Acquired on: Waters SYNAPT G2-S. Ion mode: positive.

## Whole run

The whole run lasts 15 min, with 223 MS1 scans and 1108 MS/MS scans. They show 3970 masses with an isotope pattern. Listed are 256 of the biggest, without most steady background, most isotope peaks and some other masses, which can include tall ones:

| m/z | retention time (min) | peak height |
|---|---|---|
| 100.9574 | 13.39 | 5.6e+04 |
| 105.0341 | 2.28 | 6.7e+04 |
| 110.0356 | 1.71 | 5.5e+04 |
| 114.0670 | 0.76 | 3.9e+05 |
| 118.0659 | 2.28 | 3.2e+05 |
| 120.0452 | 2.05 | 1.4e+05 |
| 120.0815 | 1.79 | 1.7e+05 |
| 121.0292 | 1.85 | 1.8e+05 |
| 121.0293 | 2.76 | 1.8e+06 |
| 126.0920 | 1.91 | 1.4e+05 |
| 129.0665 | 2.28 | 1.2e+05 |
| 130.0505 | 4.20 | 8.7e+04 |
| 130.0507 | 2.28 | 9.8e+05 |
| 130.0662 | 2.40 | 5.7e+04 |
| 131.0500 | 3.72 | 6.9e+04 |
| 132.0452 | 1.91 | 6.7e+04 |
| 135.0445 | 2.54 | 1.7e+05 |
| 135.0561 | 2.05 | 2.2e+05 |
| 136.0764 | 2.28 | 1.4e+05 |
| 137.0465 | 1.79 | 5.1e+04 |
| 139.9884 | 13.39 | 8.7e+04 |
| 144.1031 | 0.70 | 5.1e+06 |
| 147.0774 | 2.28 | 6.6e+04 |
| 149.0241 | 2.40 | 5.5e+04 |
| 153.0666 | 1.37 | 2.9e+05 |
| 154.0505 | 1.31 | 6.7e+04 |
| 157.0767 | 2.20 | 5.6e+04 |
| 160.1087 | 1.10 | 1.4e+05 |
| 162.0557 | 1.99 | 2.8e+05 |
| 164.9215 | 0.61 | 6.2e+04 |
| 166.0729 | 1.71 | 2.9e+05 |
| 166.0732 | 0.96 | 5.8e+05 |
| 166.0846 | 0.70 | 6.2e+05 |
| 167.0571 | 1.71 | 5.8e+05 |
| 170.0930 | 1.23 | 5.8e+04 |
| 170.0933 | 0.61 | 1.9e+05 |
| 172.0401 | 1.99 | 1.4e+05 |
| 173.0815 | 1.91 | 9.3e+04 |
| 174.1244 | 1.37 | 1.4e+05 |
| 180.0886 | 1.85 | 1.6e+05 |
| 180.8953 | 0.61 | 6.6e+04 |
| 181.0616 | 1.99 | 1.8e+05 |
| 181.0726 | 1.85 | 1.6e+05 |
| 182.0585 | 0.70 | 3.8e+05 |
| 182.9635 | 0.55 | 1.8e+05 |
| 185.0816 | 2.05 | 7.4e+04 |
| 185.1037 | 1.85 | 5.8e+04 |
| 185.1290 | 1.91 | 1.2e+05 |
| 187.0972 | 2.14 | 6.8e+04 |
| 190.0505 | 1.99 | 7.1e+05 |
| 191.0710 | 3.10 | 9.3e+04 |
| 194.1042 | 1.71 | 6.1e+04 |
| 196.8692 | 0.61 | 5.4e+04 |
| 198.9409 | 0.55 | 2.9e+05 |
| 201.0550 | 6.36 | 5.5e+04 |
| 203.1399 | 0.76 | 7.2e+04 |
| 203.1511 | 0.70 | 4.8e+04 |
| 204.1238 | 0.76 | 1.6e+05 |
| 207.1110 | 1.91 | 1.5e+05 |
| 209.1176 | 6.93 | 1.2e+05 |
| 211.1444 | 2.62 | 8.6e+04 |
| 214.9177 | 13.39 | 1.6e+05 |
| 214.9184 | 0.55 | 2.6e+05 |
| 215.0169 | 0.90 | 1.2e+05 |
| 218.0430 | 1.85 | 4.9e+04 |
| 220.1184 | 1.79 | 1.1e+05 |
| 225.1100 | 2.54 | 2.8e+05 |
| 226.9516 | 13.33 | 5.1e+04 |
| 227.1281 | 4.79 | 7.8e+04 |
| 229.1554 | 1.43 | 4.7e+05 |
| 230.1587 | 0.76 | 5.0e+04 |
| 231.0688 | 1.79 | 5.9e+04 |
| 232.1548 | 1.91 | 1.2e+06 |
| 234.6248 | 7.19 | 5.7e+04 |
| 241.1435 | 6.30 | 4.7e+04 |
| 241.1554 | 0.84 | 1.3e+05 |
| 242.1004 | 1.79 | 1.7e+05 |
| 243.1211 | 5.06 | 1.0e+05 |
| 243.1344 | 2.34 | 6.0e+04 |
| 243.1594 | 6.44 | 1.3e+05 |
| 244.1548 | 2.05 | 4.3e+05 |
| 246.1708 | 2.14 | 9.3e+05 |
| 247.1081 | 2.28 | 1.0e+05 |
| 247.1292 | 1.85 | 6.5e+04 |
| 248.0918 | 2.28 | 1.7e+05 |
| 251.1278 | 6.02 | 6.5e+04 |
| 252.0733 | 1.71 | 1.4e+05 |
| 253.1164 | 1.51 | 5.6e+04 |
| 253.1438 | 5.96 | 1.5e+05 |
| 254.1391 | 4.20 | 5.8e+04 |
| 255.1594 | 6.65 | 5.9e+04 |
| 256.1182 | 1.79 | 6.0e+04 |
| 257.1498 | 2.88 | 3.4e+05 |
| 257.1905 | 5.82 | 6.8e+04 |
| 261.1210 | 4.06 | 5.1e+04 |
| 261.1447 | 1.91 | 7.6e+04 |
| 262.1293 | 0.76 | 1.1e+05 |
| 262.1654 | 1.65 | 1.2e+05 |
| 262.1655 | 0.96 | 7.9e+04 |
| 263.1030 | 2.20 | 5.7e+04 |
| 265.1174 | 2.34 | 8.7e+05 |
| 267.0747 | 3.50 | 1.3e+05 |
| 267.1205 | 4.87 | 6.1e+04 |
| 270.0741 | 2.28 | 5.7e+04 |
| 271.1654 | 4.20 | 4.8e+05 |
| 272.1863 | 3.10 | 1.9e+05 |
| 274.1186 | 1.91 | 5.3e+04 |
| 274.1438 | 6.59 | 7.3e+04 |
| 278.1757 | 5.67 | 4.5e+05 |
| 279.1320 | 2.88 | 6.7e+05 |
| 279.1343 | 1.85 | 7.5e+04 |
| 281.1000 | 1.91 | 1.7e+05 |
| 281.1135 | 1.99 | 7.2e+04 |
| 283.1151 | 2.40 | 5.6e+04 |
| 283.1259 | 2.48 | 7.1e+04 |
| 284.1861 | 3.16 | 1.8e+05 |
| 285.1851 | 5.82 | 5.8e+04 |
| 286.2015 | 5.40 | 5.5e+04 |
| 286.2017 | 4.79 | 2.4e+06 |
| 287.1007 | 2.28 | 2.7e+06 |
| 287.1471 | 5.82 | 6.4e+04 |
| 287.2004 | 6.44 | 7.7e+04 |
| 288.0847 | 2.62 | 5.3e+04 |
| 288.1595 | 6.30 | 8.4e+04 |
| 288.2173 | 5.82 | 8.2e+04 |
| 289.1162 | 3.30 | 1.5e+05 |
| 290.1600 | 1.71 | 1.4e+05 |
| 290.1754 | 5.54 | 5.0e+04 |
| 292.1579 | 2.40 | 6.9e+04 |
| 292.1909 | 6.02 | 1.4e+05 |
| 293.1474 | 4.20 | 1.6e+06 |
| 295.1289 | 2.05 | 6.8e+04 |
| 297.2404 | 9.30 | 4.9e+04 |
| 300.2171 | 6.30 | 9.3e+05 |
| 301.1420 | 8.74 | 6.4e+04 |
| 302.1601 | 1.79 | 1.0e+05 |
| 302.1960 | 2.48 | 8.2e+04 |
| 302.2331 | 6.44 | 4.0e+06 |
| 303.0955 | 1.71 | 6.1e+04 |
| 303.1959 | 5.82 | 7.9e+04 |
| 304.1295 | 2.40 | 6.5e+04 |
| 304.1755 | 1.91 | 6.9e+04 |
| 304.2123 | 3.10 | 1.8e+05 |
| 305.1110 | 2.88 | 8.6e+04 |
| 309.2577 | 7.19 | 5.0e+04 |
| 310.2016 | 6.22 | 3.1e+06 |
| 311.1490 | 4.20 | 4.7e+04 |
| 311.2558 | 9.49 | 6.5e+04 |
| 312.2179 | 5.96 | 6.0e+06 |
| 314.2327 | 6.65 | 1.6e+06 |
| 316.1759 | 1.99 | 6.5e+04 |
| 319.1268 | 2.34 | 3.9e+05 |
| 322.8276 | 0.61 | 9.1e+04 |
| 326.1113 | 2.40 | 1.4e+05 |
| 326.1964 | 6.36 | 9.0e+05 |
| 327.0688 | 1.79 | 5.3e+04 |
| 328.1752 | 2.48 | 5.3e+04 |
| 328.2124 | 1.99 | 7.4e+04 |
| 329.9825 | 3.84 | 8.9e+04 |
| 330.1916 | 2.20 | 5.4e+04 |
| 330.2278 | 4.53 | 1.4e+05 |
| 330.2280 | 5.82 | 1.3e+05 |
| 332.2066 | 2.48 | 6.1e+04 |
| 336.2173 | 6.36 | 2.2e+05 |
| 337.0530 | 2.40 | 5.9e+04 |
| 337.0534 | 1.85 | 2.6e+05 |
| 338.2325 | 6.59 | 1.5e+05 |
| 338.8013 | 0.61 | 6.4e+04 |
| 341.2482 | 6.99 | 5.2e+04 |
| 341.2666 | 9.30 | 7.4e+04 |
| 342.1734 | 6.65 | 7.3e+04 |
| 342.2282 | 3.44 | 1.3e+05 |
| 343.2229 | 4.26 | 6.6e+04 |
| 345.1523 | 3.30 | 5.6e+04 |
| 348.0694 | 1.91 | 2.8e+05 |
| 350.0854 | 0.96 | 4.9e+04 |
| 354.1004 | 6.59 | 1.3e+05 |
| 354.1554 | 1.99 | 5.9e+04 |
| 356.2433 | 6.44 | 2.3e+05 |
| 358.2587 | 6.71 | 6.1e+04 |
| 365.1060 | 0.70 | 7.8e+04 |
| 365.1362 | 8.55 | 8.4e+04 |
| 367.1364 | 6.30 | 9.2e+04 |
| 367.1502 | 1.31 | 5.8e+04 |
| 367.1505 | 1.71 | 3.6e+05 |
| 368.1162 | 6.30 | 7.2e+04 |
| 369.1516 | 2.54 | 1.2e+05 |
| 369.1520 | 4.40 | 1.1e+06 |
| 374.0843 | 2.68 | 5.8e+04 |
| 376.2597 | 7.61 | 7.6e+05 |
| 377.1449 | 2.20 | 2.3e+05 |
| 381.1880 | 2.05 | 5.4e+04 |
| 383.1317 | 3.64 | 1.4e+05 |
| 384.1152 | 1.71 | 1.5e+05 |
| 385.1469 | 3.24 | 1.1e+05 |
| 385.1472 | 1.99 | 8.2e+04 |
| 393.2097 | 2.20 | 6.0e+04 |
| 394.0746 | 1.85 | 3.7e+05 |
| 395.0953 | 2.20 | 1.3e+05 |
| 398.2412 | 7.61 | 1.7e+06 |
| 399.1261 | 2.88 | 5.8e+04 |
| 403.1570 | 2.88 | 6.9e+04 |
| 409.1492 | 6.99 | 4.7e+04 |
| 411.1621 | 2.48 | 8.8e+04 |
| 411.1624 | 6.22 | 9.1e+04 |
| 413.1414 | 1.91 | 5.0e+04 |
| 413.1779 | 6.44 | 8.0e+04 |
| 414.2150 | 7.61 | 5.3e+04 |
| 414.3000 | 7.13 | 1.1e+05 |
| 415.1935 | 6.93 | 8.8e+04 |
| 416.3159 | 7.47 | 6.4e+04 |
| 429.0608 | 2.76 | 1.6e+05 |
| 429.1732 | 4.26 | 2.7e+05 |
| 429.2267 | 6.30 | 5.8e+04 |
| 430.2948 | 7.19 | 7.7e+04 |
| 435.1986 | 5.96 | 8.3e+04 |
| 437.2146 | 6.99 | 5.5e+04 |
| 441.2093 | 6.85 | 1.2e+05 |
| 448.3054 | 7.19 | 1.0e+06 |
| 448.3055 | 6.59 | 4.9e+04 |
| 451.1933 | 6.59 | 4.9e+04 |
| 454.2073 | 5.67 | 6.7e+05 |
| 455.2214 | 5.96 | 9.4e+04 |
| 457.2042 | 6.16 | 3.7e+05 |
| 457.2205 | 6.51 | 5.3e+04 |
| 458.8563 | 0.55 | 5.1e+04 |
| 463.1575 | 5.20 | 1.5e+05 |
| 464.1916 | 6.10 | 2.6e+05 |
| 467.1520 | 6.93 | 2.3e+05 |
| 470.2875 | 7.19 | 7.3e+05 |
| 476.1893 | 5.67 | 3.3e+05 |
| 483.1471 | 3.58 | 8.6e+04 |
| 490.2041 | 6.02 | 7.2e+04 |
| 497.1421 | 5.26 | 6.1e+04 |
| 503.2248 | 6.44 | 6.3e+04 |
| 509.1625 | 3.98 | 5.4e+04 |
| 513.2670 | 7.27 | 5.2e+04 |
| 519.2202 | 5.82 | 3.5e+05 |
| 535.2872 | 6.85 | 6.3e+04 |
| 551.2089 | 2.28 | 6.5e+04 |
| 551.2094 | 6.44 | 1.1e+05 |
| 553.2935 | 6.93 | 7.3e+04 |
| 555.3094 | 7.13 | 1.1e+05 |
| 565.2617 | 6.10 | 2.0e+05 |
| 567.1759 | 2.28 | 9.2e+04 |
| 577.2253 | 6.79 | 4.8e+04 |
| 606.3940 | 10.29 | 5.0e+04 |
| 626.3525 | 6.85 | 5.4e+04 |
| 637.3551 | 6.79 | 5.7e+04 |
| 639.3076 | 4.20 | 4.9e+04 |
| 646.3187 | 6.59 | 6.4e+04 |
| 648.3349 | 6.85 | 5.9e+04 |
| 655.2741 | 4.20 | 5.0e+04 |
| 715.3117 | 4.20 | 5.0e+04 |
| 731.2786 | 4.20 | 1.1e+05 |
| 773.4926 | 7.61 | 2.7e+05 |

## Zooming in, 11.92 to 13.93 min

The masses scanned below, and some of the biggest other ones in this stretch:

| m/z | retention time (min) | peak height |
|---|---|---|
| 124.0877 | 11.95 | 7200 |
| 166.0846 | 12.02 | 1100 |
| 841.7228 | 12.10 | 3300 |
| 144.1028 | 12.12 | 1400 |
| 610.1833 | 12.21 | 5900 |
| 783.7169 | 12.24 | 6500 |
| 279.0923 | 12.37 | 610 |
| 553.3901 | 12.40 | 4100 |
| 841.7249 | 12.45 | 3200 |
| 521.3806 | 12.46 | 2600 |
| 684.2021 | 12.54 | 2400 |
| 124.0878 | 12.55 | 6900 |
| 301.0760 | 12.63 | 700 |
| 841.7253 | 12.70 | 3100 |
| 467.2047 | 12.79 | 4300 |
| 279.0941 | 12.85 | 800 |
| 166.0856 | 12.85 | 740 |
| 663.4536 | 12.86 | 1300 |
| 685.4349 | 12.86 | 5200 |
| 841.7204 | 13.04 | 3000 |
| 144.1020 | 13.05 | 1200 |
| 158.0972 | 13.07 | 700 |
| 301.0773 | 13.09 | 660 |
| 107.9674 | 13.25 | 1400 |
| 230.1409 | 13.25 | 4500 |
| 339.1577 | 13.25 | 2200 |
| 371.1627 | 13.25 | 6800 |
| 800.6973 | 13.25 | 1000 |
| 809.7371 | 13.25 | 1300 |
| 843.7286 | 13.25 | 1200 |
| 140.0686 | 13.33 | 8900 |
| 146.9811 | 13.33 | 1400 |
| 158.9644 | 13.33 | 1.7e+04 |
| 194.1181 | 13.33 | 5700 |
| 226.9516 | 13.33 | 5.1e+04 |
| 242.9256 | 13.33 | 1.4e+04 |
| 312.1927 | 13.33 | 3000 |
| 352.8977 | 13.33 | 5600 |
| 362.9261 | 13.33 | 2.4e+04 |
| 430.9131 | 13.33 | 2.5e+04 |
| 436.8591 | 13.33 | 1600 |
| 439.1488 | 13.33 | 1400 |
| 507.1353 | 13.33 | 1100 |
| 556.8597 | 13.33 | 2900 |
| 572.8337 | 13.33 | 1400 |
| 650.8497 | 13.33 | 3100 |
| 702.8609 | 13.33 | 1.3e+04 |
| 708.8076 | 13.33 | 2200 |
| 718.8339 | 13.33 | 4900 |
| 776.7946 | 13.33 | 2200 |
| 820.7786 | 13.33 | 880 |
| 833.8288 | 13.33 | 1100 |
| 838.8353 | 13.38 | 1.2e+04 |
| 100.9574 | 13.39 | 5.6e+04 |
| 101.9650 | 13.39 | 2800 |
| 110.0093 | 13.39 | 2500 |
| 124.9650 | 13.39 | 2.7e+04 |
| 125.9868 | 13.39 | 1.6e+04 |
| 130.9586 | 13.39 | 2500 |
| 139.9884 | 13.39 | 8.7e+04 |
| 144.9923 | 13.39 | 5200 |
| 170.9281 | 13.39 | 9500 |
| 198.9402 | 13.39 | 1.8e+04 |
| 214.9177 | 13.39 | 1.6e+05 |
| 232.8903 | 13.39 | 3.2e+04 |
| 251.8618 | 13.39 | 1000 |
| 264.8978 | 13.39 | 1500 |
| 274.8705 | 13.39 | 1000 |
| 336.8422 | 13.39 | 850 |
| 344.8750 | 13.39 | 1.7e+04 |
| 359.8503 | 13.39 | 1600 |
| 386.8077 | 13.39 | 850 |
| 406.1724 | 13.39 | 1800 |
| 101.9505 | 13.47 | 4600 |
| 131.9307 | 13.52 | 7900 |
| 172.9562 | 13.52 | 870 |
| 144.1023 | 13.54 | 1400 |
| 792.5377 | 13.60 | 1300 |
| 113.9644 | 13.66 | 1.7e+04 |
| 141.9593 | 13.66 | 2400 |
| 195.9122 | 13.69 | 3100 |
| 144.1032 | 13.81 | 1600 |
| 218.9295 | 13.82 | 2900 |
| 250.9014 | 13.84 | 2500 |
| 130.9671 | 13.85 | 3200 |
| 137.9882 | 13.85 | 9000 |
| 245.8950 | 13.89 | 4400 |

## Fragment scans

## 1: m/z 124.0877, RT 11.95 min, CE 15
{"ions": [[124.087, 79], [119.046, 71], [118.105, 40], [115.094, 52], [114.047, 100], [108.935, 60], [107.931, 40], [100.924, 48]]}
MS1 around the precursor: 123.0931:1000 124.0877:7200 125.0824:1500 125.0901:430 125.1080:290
Best ion formula, uncertain: C6H10N3+. This scan alone may not settle the call. Some main peaks are unassigned, so the spectrum may be mixed.

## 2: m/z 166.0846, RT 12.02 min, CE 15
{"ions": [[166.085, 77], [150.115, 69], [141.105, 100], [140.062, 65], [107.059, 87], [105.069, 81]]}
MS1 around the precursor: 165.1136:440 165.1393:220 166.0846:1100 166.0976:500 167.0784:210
Best ion formula, uncertain: C7H13NNaO2+. Another ion of the same compound would help confirm this. Some main peaks are unassigned, so the spectrum may be mixed. The spectrum may be mixed.

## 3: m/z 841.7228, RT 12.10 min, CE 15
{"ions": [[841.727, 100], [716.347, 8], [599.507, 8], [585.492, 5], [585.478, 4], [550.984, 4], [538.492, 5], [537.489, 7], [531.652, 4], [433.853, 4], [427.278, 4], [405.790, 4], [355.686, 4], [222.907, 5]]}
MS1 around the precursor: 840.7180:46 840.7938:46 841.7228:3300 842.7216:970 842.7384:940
Best ion formula, uncertain: C52H98NaO6+. Another ion of the same compound would help confirm this.

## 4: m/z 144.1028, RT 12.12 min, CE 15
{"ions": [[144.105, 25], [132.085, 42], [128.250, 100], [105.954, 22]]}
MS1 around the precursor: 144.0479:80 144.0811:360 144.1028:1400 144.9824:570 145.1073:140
Best ion formula, uncertain: C7H14NO2+. This scan alone may not settle the call. Some main peaks are unassigned, so the spectrum may be mixed.

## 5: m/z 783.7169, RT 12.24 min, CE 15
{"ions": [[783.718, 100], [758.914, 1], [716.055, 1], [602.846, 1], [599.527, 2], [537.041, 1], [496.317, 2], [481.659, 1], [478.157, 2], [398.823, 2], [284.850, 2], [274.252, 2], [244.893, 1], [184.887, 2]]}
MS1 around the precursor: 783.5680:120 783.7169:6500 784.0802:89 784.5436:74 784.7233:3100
Best ion formula, uncertain: C47H95N2O6+. Another ion of the same compound would help confirm this.

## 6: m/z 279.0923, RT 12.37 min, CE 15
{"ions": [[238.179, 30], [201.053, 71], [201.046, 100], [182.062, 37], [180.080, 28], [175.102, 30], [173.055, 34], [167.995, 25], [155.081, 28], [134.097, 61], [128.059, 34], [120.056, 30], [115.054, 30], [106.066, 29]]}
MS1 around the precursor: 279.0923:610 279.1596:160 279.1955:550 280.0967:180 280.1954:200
Ion formula C18H16OP+; adduct and structure open. This scan alone may not settle the call. Some main peaks are unassigned, so the spectrum may be mixed. The spectrum may be mixed.

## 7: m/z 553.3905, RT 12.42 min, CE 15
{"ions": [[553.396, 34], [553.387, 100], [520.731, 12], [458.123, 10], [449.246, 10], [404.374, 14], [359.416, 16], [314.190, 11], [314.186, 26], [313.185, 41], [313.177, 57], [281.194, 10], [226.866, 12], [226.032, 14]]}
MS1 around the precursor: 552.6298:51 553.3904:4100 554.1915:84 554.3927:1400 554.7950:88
Best ion formula, uncertain: C30H58NaO5S+. This scan alone may not settle the call.

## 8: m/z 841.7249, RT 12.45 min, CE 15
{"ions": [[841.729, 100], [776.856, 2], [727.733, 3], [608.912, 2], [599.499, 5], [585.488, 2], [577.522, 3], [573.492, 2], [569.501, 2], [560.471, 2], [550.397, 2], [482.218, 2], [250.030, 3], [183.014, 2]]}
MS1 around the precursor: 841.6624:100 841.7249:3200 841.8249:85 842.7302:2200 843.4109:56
Best ion formula, uncertain: C52H98NaO6+. Another ion of the same compound would help confirm this.

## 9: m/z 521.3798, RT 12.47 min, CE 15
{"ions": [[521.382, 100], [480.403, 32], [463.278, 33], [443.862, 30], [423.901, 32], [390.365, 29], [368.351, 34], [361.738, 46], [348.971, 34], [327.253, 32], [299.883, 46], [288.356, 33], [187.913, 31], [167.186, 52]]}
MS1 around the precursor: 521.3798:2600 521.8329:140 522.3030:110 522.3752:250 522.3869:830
Best ion formula, uncertain: C29H54NaO6+. This scan alone may not settle the call. Some main peaks are unassigned, so the spectrum may be mixed.

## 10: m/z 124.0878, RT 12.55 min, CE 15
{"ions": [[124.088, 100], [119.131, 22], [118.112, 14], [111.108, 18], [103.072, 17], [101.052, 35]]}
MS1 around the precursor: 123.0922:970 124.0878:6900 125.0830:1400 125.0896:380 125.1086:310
Best ion formula, uncertain: C6H10N3+. This scan alone may not settle the call.

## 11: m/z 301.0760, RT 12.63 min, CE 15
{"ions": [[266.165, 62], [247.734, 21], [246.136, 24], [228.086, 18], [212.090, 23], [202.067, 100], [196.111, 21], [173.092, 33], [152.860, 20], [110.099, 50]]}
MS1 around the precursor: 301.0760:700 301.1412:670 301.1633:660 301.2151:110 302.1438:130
Best ion formula, uncertain: C18H15NaOP+. Another ion of the same compound would help confirm this. Some main peaks are unassigned, so the spectrum may be mixed. The spectrum may be mixed.

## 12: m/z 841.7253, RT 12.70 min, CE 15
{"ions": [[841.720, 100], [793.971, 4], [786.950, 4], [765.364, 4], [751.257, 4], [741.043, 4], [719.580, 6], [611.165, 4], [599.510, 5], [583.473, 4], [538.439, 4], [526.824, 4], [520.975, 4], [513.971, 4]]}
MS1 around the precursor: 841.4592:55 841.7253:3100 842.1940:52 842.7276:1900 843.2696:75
Best ion formula, uncertain: C52H98NaO6+. Another ion of the same compound would help confirm this.

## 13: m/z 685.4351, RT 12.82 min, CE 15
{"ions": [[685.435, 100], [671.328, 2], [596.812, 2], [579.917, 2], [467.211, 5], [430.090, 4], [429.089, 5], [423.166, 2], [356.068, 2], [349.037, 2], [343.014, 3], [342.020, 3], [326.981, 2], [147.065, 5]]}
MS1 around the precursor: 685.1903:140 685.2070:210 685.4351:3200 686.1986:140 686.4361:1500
Ion formula C42H63NaO4P+; adduct and structure open. Another ion of the same compound would help confirm this.

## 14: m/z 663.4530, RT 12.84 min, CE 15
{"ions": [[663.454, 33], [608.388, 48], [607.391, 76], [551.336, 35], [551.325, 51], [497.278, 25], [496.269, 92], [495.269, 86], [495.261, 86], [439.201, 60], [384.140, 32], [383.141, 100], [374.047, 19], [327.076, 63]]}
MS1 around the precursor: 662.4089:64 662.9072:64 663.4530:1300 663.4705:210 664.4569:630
Likely formula C42H63O4P ([M+H]+, ion C42H64O4P+). Class: Organic phosphoric acids and derivatives.
Candidates for C42H63O4P [M+H]+, with the chance of each: Tris(2,4-di-tert-butylphenyl)phosphate, CC(C)(C)c1ccc(OP(=O)(Oc2ccc(C(C)(C)C)cc2C(C)(C)C)Oc2ccc(C(C)(C)C)cc2C(C)(C)C)c(C(C)(C)C)c1 41%; tris(2,6-ditert-butylphenyl) phosphate, CC(C)(C)c1cccc(C(C)(C)C)c1OP(=O)(Oc1c(C(C)(C)C)cccc1C(C)(C)C)Oc1c(C(C)(C)C)cccc1C(C)(C)C 3%; other 56%
Annotated peaks: m/z 663.454 C42H64O4P+ precursor; m/z 607.391 C38H56O4P+ loss of C4H8; m/z 551.325 C34H48O4P+; m/z 497.278 C30H42O4P+; m/z 495.269 C30H40O4P+; m/z 439.201 C26H32O4P+; m/z 383.141 C22H24O4P+; m/z 327.076 C18H16O4P+

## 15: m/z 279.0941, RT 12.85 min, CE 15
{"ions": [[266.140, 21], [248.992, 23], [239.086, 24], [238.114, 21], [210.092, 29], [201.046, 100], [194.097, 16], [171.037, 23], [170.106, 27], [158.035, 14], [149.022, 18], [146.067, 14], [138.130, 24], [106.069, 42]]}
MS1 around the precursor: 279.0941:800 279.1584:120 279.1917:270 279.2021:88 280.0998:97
[M+H]+ of C18H15OP; best candidate, uncertain: Triphenylphosphine oxide, O=P(c1ccccc1)(c1ccccc1)c1ccccc1. Some main peaks are unassigned, so the spectrum may be mixed. The spectrum may be mixed.

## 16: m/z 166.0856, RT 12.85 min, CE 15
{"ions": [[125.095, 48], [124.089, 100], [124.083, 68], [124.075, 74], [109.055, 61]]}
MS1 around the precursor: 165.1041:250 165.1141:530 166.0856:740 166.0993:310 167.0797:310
Likely formula C9H11NO2 ([M+H]+, ion C9H12NO2+). The spectrum may be mixed.

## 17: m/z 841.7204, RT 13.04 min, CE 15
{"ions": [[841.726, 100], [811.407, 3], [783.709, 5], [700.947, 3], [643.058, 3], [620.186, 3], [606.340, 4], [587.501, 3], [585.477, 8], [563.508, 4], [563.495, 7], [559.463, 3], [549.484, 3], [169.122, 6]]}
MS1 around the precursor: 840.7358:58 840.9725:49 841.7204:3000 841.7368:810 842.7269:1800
Best ion formula, uncertain: C52H98NaO6+. Another ion of the same compound would help confirm this.

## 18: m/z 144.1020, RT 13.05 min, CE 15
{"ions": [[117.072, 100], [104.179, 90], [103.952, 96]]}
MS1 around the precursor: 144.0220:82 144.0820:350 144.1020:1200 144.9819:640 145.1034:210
Ion formula C7H14NO2+; adduct and structure open. This scan alone may not settle the call. Some main peaks are unassigned, so the spectrum may be mixed.

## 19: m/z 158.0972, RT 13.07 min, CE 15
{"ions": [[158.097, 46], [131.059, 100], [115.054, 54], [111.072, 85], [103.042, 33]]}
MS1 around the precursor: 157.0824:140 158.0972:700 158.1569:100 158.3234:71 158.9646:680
Ion formula C11H12N+; adduct and structure open. This scan alone may not settle the call. Some main peaks are unassigned, so the spectrum may be mixed. The spectrum may be mixed.

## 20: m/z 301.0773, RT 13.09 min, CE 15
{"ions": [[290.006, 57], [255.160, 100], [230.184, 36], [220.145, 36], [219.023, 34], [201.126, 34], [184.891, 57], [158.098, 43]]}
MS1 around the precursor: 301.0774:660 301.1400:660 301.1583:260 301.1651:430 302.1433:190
Best ion formula, uncertain: C18H15NaOP+. Another ion of the same compound would help confirm this. Some main peaks are unassigned, so the spectrum may be mixed. The spectrum may be mixed.

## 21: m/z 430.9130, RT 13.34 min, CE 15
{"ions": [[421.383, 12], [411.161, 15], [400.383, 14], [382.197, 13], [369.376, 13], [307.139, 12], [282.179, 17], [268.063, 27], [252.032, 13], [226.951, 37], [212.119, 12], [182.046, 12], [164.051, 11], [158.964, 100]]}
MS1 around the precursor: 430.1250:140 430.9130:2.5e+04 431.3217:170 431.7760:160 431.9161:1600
Likely salt cluster ion. This scan alone may not settle the call.

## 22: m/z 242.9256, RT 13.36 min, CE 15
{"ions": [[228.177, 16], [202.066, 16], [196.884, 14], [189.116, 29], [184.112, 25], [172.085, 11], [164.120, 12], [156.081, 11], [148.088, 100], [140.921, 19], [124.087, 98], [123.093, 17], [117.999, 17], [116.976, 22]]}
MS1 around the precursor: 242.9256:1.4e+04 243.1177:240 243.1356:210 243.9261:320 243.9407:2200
Precursor loses C2H6O to 196.884.

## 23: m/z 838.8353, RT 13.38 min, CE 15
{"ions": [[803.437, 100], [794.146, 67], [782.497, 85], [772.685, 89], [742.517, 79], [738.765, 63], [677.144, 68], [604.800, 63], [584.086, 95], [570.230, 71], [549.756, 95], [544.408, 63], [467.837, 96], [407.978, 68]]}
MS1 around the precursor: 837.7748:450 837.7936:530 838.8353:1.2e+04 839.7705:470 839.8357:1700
Likely salt cluster ion. This scan alone may not settle the call.

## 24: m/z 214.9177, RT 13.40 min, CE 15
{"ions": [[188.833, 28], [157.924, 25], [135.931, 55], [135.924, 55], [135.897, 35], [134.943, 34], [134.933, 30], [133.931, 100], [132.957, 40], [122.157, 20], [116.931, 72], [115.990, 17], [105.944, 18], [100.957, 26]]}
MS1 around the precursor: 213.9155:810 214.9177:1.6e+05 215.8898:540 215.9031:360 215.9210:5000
Likely inorganic or metal-containing ion. This scan alone may not settle the call.

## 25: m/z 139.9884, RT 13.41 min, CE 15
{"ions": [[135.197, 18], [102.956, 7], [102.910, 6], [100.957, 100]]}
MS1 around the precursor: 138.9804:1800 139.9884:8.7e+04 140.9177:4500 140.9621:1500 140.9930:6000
Likely inorganic or metal-containing ion. This scan alone may not settle the call.

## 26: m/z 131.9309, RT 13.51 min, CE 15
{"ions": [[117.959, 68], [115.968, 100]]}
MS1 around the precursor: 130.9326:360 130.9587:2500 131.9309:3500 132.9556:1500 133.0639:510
Likely inorganic or metal-containing ion. This scan alone may not settle the call.

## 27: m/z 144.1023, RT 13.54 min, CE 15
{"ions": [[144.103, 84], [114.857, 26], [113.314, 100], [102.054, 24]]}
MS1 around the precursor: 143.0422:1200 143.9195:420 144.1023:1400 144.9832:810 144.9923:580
Best ion formula, uncertain: C7H14NO2+. This scan alone may not settle the call. Some main peaks are unassigned, so the spectrum may be mixed. The spectrum may be mixed.

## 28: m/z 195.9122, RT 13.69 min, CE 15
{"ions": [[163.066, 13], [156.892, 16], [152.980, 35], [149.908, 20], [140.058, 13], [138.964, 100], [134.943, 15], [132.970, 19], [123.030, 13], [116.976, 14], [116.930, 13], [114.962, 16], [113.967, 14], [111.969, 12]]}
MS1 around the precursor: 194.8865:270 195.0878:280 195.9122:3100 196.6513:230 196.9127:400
Likely inorganic or metal-containing ion. This scan alone may not settle the call.

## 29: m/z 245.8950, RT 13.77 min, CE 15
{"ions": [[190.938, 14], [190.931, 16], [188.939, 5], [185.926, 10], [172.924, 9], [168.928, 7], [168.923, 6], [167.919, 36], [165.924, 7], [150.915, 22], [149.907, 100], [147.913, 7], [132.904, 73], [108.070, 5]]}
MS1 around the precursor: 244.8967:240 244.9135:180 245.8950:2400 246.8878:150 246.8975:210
Likely inorganic or metal-containing ion.

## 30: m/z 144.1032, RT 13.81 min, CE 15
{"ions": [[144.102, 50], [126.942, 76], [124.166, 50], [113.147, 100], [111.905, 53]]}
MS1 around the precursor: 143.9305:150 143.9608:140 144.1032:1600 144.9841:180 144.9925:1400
Best ion formula, uncertain: C7H14NO2+. This scan alone may not settle the call. Some main peaks are unassigned, so the spectrum may be mixed. The spectrum may be mixed.

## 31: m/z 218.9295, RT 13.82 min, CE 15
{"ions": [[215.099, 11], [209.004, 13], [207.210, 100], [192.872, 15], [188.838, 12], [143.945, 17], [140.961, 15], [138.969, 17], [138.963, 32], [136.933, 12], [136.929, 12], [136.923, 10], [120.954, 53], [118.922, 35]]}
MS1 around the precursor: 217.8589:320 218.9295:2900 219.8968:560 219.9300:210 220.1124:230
Precursor loses HPO3 to 138.963, H3PO4 to 120.954.

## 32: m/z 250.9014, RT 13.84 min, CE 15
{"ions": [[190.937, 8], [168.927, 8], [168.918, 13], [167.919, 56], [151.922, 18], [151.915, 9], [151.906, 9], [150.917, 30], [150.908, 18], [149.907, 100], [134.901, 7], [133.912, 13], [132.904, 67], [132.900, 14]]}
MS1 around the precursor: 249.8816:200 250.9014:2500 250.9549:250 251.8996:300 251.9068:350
Likely inorganic or metal-containing ion.

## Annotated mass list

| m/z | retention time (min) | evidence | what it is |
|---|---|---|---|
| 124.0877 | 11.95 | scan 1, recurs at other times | tentatively C6H10N3+ (the spectrum may be mixed) (perhaps background, or a peak's tail) |
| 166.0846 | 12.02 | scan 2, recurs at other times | tentatively C7H13NNaO2+ (the spectrum may be mixed) (perhaps background, or a peak's tail) |
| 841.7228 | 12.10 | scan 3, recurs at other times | tentatively C52H98NaO6+ (perhaps background, or a peak's tail) |
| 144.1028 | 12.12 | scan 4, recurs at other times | tentatively C7H14NO2+ (the spectrum may be mixed) (perhaps background, or a peak's tail) |
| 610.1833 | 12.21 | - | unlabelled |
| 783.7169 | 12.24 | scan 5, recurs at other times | tentatively C47H95N2O6+ (perhaps background, or a peak's tail) |
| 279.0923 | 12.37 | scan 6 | probably C18H16OP+ (the spectrum may be mixed) |
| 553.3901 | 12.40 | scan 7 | tentatively C30H58NaO5S+ |
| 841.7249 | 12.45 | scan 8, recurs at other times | tentatively C52H98NaO6+ (perhaps background, or a peak's tail) |
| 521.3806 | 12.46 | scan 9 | tentatively C29H54NaO6+ (the spectrum may be mixed) |
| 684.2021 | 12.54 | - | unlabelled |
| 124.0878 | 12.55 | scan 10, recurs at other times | tentatively C6H10N3+ (perhaps background, or a peak's tail) |
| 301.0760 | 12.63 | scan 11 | tentatively C18H15NaOP+ (the spectrum may be mixed) |
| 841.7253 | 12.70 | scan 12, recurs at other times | tentatively C52H98NaO6+ (perhaps background, or a peak's tail) |
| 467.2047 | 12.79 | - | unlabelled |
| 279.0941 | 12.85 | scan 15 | tentatively Triphenylphosphine oxide, C18H15OP [M+H]+ (the spectrum may be mixed), usually a lab contaminant |
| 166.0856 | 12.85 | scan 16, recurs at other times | probably C9H11NO2 [M+H]+ (the spectrum may be mixed) (perhaps background, or a peak's tail) |
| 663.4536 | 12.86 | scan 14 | probably C42H63O4P [M+H]+ |
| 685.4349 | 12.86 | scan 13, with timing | probably [M+Na]+ of the molecule that gives 663.4536 (C42H63O4P) |
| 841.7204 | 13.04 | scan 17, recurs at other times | tentatively C52H98NaO6+ (perhaps background, or a peak's tail) |
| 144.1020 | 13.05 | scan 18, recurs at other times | probably C7H14NO2+ (the spectrum may be mixed) (perhaps background, or a peak's tail) |
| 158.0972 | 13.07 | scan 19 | probably C11H12N+ (the spectrum may be mixed) |
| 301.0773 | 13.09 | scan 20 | tentatively C18H15NaOP+ (the spectrum may be mixed) |
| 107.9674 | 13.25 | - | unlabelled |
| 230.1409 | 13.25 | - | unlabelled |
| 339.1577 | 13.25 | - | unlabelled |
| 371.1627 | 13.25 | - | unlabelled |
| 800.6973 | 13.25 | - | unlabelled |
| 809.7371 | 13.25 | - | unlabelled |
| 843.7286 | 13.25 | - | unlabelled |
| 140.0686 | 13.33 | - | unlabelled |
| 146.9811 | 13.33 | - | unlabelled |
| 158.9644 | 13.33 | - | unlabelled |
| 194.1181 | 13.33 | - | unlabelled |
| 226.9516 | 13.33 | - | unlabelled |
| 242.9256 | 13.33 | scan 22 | unlabelled |
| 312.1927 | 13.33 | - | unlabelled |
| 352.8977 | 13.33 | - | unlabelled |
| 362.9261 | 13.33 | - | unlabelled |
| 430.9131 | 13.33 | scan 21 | probably a salt cluster ion |
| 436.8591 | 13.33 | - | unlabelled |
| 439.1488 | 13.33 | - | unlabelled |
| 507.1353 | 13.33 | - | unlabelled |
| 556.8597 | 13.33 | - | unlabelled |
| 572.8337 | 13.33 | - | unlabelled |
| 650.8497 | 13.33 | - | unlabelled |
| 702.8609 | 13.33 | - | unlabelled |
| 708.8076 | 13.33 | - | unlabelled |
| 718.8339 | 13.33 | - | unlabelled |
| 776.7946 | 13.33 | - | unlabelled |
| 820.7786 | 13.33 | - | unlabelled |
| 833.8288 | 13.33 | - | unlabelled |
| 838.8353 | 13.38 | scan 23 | probably a salt cluster ion |
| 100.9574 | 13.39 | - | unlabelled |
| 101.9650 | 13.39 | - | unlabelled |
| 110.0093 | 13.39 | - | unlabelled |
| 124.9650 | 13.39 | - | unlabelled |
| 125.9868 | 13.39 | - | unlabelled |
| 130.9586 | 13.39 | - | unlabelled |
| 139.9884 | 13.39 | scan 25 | probably an inorganic or metal-containing ion |
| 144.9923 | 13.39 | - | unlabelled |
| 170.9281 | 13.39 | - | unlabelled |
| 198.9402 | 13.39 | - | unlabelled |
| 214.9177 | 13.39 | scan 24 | probably an inorganic or metal-containing ion |
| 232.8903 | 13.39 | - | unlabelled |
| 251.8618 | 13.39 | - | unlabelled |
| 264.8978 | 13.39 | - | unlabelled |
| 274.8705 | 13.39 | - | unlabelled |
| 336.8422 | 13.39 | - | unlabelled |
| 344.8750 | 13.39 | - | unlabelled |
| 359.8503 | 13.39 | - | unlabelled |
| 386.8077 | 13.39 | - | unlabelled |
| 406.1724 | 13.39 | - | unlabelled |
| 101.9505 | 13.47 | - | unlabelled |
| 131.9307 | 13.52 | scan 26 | probably an inorganic or metal-containing ion |
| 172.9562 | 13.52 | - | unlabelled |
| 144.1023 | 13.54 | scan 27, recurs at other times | tentatively C7H14NO2+ (the spectrum may be mixed) (perhaps background, or a peak's tail) |
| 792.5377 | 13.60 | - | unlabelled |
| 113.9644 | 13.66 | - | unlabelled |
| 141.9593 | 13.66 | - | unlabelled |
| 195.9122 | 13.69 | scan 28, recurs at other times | probably an inorganic or metal-containing ion (perhaps background, or a peak's tail) |
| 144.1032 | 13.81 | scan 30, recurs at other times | tentatively C7H14NO2+ (the spectrum may be mixed) (perhaps background, or a peak's tail) |
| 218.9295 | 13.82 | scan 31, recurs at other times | unlabelled (perhaps background, or a peak's tail) |
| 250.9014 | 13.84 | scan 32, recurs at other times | probably an inorganic or metal-containing ion (perhaps background, or a peak's tail) |
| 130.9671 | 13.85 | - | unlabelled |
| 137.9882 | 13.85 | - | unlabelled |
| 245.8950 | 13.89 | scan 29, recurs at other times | probably an inorganic or metal-containing ion (perhaps background, or a peak's tail) |

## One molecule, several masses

- At 12.86 min, 2 masses probably come from one molecule, C42H63O4P: 663.4536 [M+H]+ and 685.4349 [M+Na]+.